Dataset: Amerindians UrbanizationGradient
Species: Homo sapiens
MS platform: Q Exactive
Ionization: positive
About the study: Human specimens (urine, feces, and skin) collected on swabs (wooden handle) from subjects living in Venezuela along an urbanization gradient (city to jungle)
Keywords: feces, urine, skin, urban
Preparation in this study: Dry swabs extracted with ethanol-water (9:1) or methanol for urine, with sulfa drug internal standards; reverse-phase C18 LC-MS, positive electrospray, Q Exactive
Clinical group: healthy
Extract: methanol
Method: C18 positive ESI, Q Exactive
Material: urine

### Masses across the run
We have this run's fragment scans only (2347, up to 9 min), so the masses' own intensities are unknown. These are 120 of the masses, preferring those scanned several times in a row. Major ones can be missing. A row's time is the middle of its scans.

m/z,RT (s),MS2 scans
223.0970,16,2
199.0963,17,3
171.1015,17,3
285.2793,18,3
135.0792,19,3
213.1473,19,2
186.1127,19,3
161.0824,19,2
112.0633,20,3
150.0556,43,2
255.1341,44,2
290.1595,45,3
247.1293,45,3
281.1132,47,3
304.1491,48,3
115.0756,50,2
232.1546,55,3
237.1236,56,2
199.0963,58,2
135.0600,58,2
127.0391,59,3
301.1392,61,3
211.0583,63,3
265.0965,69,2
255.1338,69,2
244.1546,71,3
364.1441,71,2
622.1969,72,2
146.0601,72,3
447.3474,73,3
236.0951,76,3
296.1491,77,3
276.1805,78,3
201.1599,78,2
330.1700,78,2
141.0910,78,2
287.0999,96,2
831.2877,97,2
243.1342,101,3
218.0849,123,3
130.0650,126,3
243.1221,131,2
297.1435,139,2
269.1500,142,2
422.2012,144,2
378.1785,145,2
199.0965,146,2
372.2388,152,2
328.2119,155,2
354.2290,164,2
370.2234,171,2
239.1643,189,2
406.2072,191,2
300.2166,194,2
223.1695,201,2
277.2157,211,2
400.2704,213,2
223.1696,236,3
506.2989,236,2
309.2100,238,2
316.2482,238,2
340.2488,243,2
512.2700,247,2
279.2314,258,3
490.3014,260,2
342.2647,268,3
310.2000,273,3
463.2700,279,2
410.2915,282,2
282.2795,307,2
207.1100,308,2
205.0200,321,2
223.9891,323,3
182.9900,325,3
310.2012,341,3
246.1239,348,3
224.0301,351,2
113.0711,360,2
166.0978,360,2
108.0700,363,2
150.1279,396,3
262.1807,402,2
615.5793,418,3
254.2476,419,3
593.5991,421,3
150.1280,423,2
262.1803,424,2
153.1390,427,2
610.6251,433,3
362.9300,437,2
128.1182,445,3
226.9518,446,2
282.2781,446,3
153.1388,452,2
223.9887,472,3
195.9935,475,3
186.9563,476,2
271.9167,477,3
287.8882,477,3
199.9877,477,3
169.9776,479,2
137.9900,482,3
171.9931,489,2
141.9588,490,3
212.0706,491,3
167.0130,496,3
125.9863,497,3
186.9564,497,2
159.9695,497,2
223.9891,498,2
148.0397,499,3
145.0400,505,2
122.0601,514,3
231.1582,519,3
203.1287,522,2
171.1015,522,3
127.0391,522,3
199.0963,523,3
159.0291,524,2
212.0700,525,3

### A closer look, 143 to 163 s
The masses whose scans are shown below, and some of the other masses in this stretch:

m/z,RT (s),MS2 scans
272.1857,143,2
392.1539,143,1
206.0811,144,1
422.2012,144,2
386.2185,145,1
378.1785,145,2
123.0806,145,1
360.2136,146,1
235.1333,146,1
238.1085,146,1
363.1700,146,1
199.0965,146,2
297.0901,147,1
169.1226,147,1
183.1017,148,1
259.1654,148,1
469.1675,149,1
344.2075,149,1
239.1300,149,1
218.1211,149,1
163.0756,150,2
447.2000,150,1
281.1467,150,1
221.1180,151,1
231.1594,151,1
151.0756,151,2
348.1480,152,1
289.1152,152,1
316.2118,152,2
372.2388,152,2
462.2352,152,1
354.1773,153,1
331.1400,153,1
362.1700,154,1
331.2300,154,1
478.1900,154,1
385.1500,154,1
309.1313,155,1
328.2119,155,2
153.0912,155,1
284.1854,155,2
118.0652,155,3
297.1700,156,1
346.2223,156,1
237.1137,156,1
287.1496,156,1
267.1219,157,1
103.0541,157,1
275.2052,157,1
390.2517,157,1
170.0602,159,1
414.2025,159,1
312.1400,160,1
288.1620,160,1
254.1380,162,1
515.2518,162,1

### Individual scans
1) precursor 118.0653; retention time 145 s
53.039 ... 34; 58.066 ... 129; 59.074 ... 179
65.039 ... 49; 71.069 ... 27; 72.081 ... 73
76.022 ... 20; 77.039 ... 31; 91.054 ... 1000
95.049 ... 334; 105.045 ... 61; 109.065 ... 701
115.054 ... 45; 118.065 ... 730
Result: Composition C8H8N+; not identified further. Possibly formed in the source.

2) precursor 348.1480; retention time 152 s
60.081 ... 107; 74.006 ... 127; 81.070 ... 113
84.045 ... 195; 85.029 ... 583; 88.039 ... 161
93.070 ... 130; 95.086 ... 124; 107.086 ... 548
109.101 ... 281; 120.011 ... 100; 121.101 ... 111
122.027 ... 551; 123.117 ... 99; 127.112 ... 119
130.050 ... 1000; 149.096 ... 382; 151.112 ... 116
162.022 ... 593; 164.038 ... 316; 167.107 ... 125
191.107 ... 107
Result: C15H26NO6S+; most likely C15H25NO6S as [M+H]+. No structure assigned. This scan alone may not settle the call. Confidence 0.78.
Annotated peaks:
60.081 = C3H10N+
74.006 = C2H4NS+
81.070 = C6H9+
84.045 = C4H6NO+
85.029 = C4H5O2+
88.039 = C3H6NO2+
93.070 = C7H9+
95.086 = C7H11+
107.086 = C8H11+
109.101 = C8H13+
120.011 = C3H6NO2S+
121.101 = C9H13+
122.027 = C3H8NO2S+
123.117 = C9H15+
127.112 = C8H15O+
130.050 = C5H8NO3+
149.096 = C10H13O+ loss of C5H13NO5S
151.112 = C10H15O+ loss of C5H11NO5S
162.022 = C5H8NO3S+ loss of C10H18O3
164.038 = C5H10NO3S+ loss of C10H16O3
167.107 = C10H15O2+ loss of C5H11NO4S
191.107 = C12H15O2+

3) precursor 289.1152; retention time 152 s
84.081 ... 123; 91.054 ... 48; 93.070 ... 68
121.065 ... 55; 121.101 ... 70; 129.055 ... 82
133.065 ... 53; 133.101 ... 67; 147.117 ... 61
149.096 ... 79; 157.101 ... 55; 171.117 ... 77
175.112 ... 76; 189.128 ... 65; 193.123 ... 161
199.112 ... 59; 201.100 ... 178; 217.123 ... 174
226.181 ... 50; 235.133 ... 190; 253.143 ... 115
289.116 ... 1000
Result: Ion formula probably C13H18N2NaO4+. Another ion of the same compound would help confirm this. Confidence 0.70.
Annotated peaks:
84.081 = C5H10N+
91.054 = C7H7+ loss of C6H11N2NaO4
93.070 = C7H9+ loss of C6H9N2NaO4
121.065 = C8H9O+ loss of C5H9N2NaO3
121.101 = C9H13+ loss of C4H5N2NaO4
129.055 = C6H9O3+ loss of C7H9N2NaO
133.065 = C9H9O+ loss of C4H9N2NaO3
133.101 = C10H13+ loss of C3H5N2NaO4
147.117 = C11H15+ loss of C2H3N2NaO4
149.096 = C10H13O+ loss of C3H5N2NaO3
157.101 = C12H13+ loss of CH5N2NaO4
175.112 = C12H15O+ loss of CH3N2NaO3
193.123 = C12H17O2+ loss of CHN2NaO2
201.100 = C10H14N2NaO+ loss of C3H4O3
289.116 = precursor

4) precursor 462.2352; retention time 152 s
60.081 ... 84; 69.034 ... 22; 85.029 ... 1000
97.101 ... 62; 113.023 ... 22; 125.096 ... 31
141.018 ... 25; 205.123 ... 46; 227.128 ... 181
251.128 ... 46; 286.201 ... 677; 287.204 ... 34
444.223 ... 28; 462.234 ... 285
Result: C21H36NO10+; most likely C21H35NO10 as [M+H]+. No structure assigned. Confidence 0.86. Likely class: Fatty Acyls.
Annotated peaks:
60.081 = C3H10N+
85.029 = C4H5O2+
97.101 = C7H13+
205.123 = C13H17O2+
227.128 = C12H19O4+
251.128 = C14H19O4+
286.201 = C15H28NO4+ loss of C6H8O6
462.234 = precursor

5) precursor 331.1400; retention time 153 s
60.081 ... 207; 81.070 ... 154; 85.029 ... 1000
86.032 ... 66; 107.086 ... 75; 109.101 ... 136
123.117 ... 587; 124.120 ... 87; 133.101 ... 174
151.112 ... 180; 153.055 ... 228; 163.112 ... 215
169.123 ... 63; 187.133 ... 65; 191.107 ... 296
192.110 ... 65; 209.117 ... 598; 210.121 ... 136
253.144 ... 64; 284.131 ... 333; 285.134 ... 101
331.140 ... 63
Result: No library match. Tentative formulas, best first: C16H19N4O4+ 0.60. If right, neutral C16H18N4O4, [M+H]+. If C16H19N4O4+: fragments: 209.117 C12H17O3+, 191.107 C12H15O2+, 163.112 C11H15O+, 153.055 C8H9O3+, 151.112 C10H15O+, 133.101 C10H13+, 123.117 C9H15+, 109.101 C8H13+, 107.086 C8H11+, 85.029 C4H5O2+, 81.070 C6H9+, 60.081 C3H10N+.

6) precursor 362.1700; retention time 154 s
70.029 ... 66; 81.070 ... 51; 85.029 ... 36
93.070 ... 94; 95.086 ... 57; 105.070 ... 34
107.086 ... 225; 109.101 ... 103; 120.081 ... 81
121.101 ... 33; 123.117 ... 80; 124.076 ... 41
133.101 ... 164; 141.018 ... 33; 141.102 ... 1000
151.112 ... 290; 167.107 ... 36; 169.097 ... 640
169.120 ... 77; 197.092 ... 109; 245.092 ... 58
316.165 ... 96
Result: Ion formula probably C18H24N3O5+. Confidence 0.89. Likely class: Carboxylic acids and derivatives. This scan alone may not settle the call.
Chance of each structure for C18H23N3O5 [M+H]+:
CC(C)C1N=C(O)C(CC(=O)NC(Cc2ccccc2)C(=O)O)N=C1O (in silico), p=0.11
something else, p=0.89
Annotated peaks:
70.029 = C3H4NO+
81.070 = C6H9+
93.070 = C7H9+
95.086 = C7H11+
107.086 = C8H11+
109.101 = C8H13+
120.081 = C8H10N+
123.117 = C9H15+
124.076 = C7H10NO+
133.101 = C10H13+
141.102 = C7H13N2O+
151.112 = C10H15O+
169.097 = C8H13N2O2+ loss of C10H11NO3
197.092 = C9H13N2O3+ loss of C9H11NO2
245.092 = C13H13N2O3+ loss of C5H11NO2
316.165 = C17H22N3O3+ loss of CH2O2

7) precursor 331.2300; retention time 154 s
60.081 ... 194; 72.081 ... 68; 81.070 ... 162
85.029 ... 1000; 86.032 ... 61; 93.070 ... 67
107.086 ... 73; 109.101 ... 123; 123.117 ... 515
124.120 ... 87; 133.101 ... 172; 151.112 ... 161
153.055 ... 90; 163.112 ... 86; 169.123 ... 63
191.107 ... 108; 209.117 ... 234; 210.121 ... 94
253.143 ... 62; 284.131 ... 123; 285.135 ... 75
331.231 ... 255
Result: A weak lead: CAR 10:1;O, C17H31NO5, [M+H]+. The selected precursor is its M+1 isotope peak. Confidence 0.51.

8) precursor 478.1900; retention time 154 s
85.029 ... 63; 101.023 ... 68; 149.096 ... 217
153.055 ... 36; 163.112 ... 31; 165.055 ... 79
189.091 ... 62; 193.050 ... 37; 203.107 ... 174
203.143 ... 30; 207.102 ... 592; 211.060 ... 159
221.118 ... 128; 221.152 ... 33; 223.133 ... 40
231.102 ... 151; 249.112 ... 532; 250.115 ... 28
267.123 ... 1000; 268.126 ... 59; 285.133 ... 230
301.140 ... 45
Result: C20H32NO12+; most likely C20H28O12 as [M+NH4]+. No structure assigned. Confidence 0.99.
Annotated peaks:
85.029 = C4H5O2+
101.023 = C4H5O3+
149.096 = C10H13O+
165.055 = C9H9O3+
189.091 = C12H13O2+
203.107 = C13H15O2+
207.102 = C12H15O3+
211.060 = C10H11O5+
221.118 = C13H17O3+
231.102 = C14H15O3+
249.112 = C14H17O4+
267.123 = C14H19O5+
285.133 = C14H21O6+ loss of C6H11NO6

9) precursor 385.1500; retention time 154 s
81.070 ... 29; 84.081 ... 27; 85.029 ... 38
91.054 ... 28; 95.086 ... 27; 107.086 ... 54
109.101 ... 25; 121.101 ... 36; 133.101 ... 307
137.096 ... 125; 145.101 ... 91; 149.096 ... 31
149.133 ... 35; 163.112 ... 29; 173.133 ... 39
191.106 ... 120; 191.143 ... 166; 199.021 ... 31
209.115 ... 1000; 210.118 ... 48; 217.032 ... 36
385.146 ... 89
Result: C16H26NaO9+; most likely C16H26O9 as [M+Na]+. No structure assigned. Confidence 0.87.
Annotated peaks:
107.086 = C8H11+
133.101 = C10H13+
137.096 = C9H13O+
145.101 = C11H13+
191.106 = C12H15O2+
191.143 = C13H19O+ loss of C3H7NaO8
209.115 = C10H18NaO3+ loss of C6H8O6
385.146 = precursor

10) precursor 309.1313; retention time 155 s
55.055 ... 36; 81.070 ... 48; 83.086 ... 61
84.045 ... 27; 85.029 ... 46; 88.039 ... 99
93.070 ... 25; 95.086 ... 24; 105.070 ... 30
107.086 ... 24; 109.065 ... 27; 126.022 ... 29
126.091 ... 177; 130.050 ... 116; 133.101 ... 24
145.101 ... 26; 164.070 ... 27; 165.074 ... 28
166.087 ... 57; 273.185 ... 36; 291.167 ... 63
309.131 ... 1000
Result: Ion formula probably C14H22NaO6+. Another ion of the same compound would help confirm this.

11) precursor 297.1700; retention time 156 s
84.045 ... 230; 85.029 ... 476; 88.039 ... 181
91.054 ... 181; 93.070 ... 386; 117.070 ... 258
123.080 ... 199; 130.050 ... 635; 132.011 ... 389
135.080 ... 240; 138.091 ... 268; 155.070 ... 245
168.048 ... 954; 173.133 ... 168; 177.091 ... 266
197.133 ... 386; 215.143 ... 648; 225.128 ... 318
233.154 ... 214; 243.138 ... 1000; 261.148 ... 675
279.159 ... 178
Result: Ion formula probably C16H25O5+. This scan alone may not settle the call. Confidence 0.81.
Annotated peaks:
85.029 = C4H5O2+
91.054 = C7H7+
93.070 = C7H9+
117.070 = C9H9+ loss of C7H16O5
123.080 = C8H11O+ loss of C8H14O4
135.080 = C9H11O+ loss of C7H14O4
155.070 = C8H11O3+ loss of C8H14O2
173.133 = C13H17+ loss of C3H8O5
177.091 = C11H13O2+ loss of C5H12O3
197.133 = C15H17+
215.143 = C15H19O+
225.128 = C16H17O+
233.154 = C15H21O2+ loss of CH2O2 + H2O
243.138 = C16H19O2+ loss of 3 H2O
261.148 = C16H21O3+ loss of 2 H2O
279.159 = C16H23O4+ loss of H2O

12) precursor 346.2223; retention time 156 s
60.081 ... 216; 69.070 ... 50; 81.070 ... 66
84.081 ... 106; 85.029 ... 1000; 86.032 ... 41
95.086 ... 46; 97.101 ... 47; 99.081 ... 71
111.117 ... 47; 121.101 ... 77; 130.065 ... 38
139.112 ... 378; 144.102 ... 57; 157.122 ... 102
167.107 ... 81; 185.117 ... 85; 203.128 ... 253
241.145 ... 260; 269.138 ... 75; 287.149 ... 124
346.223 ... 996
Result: acylcarnitine; CAR 10:1;O2; C17H31NO6; [M+H]+.
Annotated peaks:
60.081 = C3H10N+
69.070 = C5H9+
81.070 = C6H9+
84.081 = C5H10N+
85.029 = C4H5O2+
95.086 = C7H11+
97.101 = C7H13+
99.081 = C6H11O+
111.117 = C8H15+
121.101 = C9H13+
139.112 = C9H15O+
144.102 = C7H14NO2+
157.122 = C9H17O2+ loss of C8H15NO4
167.107 = C10H15O2+ loss of C7H17NO4
185.117 = C10H17O3+ loss of C7H15NO3
203.128 = C10H19O4+ loss of C7H13NO2
241.145 = C13H21O4+ loss of C4H11NO2
269.138 = C14H21O5+
287.149 = C14H23O6+ loss of C3H9N
346.223 = precursor

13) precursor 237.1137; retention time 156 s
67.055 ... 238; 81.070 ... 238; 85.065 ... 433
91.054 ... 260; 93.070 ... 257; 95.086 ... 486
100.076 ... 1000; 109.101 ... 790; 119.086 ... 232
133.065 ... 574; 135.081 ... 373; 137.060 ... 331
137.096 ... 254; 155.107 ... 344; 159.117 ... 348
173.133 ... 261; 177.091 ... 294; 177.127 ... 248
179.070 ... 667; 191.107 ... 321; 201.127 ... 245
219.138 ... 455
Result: C13H17O4+; most likely C13H16O4 as [M+H]+. No structure assigned. Confidence 0.78.
Annotated peaks:
67.055 = C5H7+ loss of C8H10O4
81.070 = C6H9+ loss of C7H8O4
85.065 = C5H9O+ loss of C8H8O3
91.054 = C7H7+ loss of C6H10O4
93.070 = C7H9+ loss of C6H8O4
95.086 = C7H11+ loss of C6H6O4
109.101 = C8H13+ loss of C5H4O4
119.086 = C9H11+ loss of C4H6O4
133.065 = C9H9O+ loss of C4H8O3
135.081 = C9H11O+ loss of C4H6O3
137.060 = C8H9O2+ loss of C5H8O2
137.096 = C9H13O+ loss of C4H4O3
155.107 = C9H15O2+ loss of C4H2O2
159.117 = C12H15+ loss of CH2O4
177.091 = C11H13O2+ loss of C2H4O2
179.070 = C10H11O3+ loss of C3H6O
191.107 = C12H15O2+ loss of CH2O2

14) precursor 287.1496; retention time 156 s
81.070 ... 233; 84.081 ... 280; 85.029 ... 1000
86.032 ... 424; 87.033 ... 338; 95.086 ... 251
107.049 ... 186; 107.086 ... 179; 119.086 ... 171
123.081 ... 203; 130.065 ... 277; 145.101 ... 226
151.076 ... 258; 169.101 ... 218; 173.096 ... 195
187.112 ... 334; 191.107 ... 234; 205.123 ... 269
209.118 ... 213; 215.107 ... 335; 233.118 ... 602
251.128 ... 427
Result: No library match. Formula: undetermined. Losses from the precursor: 2 H2O to 251.128, 3 H2O to 233.118, C6H12O6 to 107.086. Low-mass fragments fit 130.065 C9H8N+, 119.086 C9H11+, 107.086 C8H11+, 95.086 C7H11+, 85.029 C4H5O2+, 84.081 C5H10N+, 81.070 C6H9+.

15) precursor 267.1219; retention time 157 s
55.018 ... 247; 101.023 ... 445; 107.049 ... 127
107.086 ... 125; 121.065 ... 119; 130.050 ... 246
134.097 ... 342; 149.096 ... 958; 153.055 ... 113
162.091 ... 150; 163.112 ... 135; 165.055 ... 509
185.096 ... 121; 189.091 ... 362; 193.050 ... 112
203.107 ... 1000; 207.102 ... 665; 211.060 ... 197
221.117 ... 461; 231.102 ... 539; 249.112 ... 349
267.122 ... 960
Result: Ion formula probably C12H20NaO5+. Another ion of the same compound would help confirm this. Confidence 0.76.
Annotated peaks:
55.018 = C3H3O+
101.023 = C4H5O3+ loss of C8H15NaO2
107.049 = C7H7O+
107.086 = C8H11+ loss of C4H9NaO5
121.065 = C8H9O+
149.096 = C10H13O+
153.055 = C8H9O3+
163.112 = C11H15O+
165.055 = C9H9O3+
189.091 = C12H13O2+
207.102 = C12H15O3+
267.122 = precursor

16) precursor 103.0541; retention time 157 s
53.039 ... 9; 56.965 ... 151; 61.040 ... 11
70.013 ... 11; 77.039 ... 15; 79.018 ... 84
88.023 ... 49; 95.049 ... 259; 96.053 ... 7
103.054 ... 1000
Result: Composition C8H7+; not identified further. Possibly formed in the source.

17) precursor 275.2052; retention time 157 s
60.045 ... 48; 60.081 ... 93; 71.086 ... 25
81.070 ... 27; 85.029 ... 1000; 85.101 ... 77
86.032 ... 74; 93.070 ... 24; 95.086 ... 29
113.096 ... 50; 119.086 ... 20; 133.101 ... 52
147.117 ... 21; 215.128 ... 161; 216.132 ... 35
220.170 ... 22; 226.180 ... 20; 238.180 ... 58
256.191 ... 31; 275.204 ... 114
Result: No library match. Tentative formulas, best first: C15H31O2S+ 0.34. Low-mass fragments fit 85.101 C6H13+, 60.081 C3H10N+.

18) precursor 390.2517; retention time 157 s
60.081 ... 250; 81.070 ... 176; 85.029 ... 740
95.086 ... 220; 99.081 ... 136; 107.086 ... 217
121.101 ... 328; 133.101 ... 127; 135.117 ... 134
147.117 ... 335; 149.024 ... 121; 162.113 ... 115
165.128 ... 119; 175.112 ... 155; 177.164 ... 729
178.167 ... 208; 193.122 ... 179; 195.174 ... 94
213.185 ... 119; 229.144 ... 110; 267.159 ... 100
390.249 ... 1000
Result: Ion formula probably C19H36NO7+. Confidence 0.56.
Annotated peaks:
81.070 = C6H9+
85.029 = C4H5O2+
95.086 = C7H11+
99.081 = C6H11O+
107.086 = C8H11+
121.101 = C9H13+
133.101 = C10H13+
135.117 = C10H15+
147.117 = C11H15+
149.024 = C8H5O3+
162.113 = C7H16NO3+
165.128 = C11H17O+
175.112 = C12H15O+
177.164 = C13H21+
193.122 = C12H17O2+
195.174 = C13H23O+ loss of C6H13NO6
213.185 = C13H25O2+ loss of C6H11NO5
229.144 = C12H21O4+ loss of C7H15NO3
390.249 = precursor

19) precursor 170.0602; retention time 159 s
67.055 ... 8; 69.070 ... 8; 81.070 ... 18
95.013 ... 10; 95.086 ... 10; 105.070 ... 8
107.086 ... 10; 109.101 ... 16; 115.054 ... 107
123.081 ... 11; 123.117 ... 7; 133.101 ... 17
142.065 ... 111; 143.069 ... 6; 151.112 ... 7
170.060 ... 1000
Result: Composition C11H8NO+; not identified further. Confidence 1.00.
Annotated peaks:
115.054 = C9H7+ loss of C2HNO
142.065 = C10H8N+ loss of CO
170.060 = precursor

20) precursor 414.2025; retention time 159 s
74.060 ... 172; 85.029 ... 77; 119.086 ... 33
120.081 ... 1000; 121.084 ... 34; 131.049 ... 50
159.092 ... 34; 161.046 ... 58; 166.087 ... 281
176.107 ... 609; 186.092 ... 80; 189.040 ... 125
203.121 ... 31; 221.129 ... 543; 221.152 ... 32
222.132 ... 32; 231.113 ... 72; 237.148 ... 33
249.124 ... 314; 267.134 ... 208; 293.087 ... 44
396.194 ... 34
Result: [M+H]+ of C22H27N3O5; probably Phe-Thr-Phe, CC(O)C(NC(=O)C(N)Cc1ccccc1)C(=O)NC(Cc1ccccc1)C(=O)O or a near isomer. Confidence 0.74. Likely class: Polypeptides.
Annotated peaks:
74.060 = C3H8NO+
85.029 = C4H5O2+
120.081 = C8H10N+
131.049 = C9H7O+
161.046 = C6H9O5+
166.087 = C9H12NO2+
176.107 = C11H14NO+
186.092 = C12H12NO+
221.129 = C12H17N2O2+ loss of C10H11NO3
231.113 = C13H15N2O2+ loss of C9H13NO3
249.124 = C13H17N2O3+ loss of C9H11NO2
267.134 = C13H19N2O4+ loss of C9H9NO

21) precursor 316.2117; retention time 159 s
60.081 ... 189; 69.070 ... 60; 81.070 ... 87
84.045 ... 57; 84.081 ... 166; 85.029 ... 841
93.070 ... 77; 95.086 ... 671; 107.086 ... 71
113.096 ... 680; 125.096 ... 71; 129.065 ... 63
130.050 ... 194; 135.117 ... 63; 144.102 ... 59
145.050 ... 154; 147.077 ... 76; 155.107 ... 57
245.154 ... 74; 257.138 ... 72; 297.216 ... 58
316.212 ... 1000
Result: Level 3: CAR 9:1;O | C16H29NO5 | [M+H]+. Only the carbons, unsaturation and extra oxygens of the chain are known.
Annotated peaks:
60.081 = C3H10N+
69.070 = C5H9+
81.070 = C6H9+
84.045 = C4H6NO+
84.081 = C5H10N+
85.029 = C4H5O2+
93.070 = C7H9+
95.086 = C7H11+
107.086 = C8H11+
113.096 = C7H13O+
125.096 = C8H13O+ loss of C8H17NO4
130.050 = C5H8NO3+ loss of C11H22O2
135.117 = C10H15+ loss of C6H15NO5
144.102 = C7H14NO2+ loss of C9H16O3
145.050 = C6H9O4+ loss of C10H21NO
155.107 = C9H15O2+ loss of C7H15NO3
245.154 = C16H21O2+
257.138 = C13H21O5+ loss of C3H9N
316.212 = precursor

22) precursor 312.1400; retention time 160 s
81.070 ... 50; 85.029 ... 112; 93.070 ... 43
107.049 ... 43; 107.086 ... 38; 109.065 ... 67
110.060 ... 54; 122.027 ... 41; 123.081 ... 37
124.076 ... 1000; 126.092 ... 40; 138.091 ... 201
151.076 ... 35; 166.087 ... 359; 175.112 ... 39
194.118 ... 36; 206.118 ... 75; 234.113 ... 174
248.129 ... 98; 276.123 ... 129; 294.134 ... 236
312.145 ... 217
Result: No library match. Formula: undetermined. Low-mass fragments fit 110.060 C6H8NO+, 85.029 C4H5O2+.

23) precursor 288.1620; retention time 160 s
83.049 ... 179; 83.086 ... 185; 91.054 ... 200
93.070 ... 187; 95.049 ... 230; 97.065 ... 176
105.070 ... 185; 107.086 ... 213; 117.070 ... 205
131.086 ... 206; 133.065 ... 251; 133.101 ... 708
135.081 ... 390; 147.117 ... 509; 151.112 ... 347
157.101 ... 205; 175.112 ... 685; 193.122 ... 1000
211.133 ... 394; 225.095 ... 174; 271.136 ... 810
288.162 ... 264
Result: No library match. Tentative formulas, best first: C14H26NO3S+ 0.77. If C14H26NO3S+: fragment formulas: 271.136 C14H23O3S+, 225.095 C12H17O2S+, 211.133 C12H19O3+, 193.122 C12H17O2+, 175.112 C12H15O+, 157.101 C12H13+, 151.112 C10H15O+, 147.117 C11H15+, 135.081 C9H11O+, 133.101 C10H13+, 133.065 C9H9O+, 131.086 C10H11+, 117.070 C9H9+, 107.086 C8H11+, 105.070 C8H9+, 97.065 C6H9O+, 95.049 C6H7O+, 93.070 C7H9+, 91.054 C7H7+, 83.086 C6H11+, 83.049 C5H7O+. Losses from the precursor: NH3 to 271.136.

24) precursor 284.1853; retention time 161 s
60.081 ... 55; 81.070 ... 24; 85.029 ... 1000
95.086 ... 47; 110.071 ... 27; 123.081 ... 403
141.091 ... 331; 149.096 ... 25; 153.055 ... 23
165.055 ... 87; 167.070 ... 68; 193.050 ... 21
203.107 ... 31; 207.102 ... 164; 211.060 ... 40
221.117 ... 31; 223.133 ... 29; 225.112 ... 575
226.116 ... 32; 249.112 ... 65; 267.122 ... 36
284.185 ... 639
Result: CAR 8:2, C15H25NO4, [M+H]+; acylcarnitine by its class-specific fragments.
Annotated peaks:
60.081 = C3H10N+
85.029 = C4H5O2+ loss of C11H21NO2
95.086 = C7H11+ loss of C8H15NO4
123.081 = C8H11O+ loss of C7H15NO3
141.091 = C8H13O2+ loss of C7H13NO2
167.070 = C9H11O3+ loss of C6H15NO
207.102 = C12H15O3+
225.112 = C12H17O4+ loss of C3H9N
284.185 = precursor

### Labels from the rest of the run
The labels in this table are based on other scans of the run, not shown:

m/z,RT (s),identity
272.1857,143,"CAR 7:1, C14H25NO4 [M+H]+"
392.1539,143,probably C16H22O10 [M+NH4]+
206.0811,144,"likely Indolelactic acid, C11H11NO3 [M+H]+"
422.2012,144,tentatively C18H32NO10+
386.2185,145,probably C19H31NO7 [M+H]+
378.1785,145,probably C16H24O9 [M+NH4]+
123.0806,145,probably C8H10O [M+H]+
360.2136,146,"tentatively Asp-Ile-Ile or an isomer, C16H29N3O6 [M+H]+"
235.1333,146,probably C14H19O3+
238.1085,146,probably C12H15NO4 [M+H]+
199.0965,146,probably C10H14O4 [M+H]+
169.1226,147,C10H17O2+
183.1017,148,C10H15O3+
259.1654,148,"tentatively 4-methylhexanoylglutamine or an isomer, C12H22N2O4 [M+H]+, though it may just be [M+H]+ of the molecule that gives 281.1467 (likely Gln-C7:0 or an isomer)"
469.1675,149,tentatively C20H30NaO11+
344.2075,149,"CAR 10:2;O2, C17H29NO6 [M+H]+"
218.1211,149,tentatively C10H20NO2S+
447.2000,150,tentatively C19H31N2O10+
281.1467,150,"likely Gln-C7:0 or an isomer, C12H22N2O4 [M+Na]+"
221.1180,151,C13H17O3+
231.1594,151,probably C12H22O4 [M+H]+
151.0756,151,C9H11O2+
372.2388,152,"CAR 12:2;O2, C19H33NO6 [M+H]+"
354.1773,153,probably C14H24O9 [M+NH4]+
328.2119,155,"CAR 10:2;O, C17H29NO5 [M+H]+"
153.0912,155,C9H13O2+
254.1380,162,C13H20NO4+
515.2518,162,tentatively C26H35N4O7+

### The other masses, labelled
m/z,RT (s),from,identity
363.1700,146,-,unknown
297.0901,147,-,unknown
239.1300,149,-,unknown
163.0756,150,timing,probably [M+H-2H2O]+ of the molecule that gives 199.0965 (C10H14O4)
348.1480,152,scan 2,probably C15H25NO6S [M+H]+
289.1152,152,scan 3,tentatively C13H18N2NaO4+
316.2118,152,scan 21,"CAR 9:1;O, C16H29NO5 [M+H]+"
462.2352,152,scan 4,probably C21H35NO10 [M+H]+
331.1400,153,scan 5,unknown
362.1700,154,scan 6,tentatively C18H24N3O5+
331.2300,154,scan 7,perhaps an isotope peak of C17H32NO5+
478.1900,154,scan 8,probably C20H28O12 [M+NH4]+
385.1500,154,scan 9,probably C16H26O9 [M+Na]+
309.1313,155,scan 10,tentatively C14H22NaO6+
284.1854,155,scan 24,"CAR 8:2, C15H25NO4 [M+H]+"
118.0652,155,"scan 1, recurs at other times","probably C8H8N+ (perhaps background, or a peak's tail)"
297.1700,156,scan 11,tentatively C16H25O5+
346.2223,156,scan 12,"CAR 10:1;O2, C17H31NO6 [M+H]+"
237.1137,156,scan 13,probably C13H16O4 [M+H]+
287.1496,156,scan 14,unknown
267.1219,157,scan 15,tentatively C12H20NaO5+
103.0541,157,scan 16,probably C8H7+
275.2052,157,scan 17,unknown
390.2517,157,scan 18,tentatively C19H36NO7+
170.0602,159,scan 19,C11H8NO+
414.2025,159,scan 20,"likely Phe-Thr-Phe or an isomer, C22H27N3O5 [M+H]+"
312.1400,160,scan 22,unknown
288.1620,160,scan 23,unknown

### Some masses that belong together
- At 146 s, 2 masses probably come from one molecule, C10H14O4: 199.0965 [M+H]+ and 163.0756 [M+H-2H2O]+.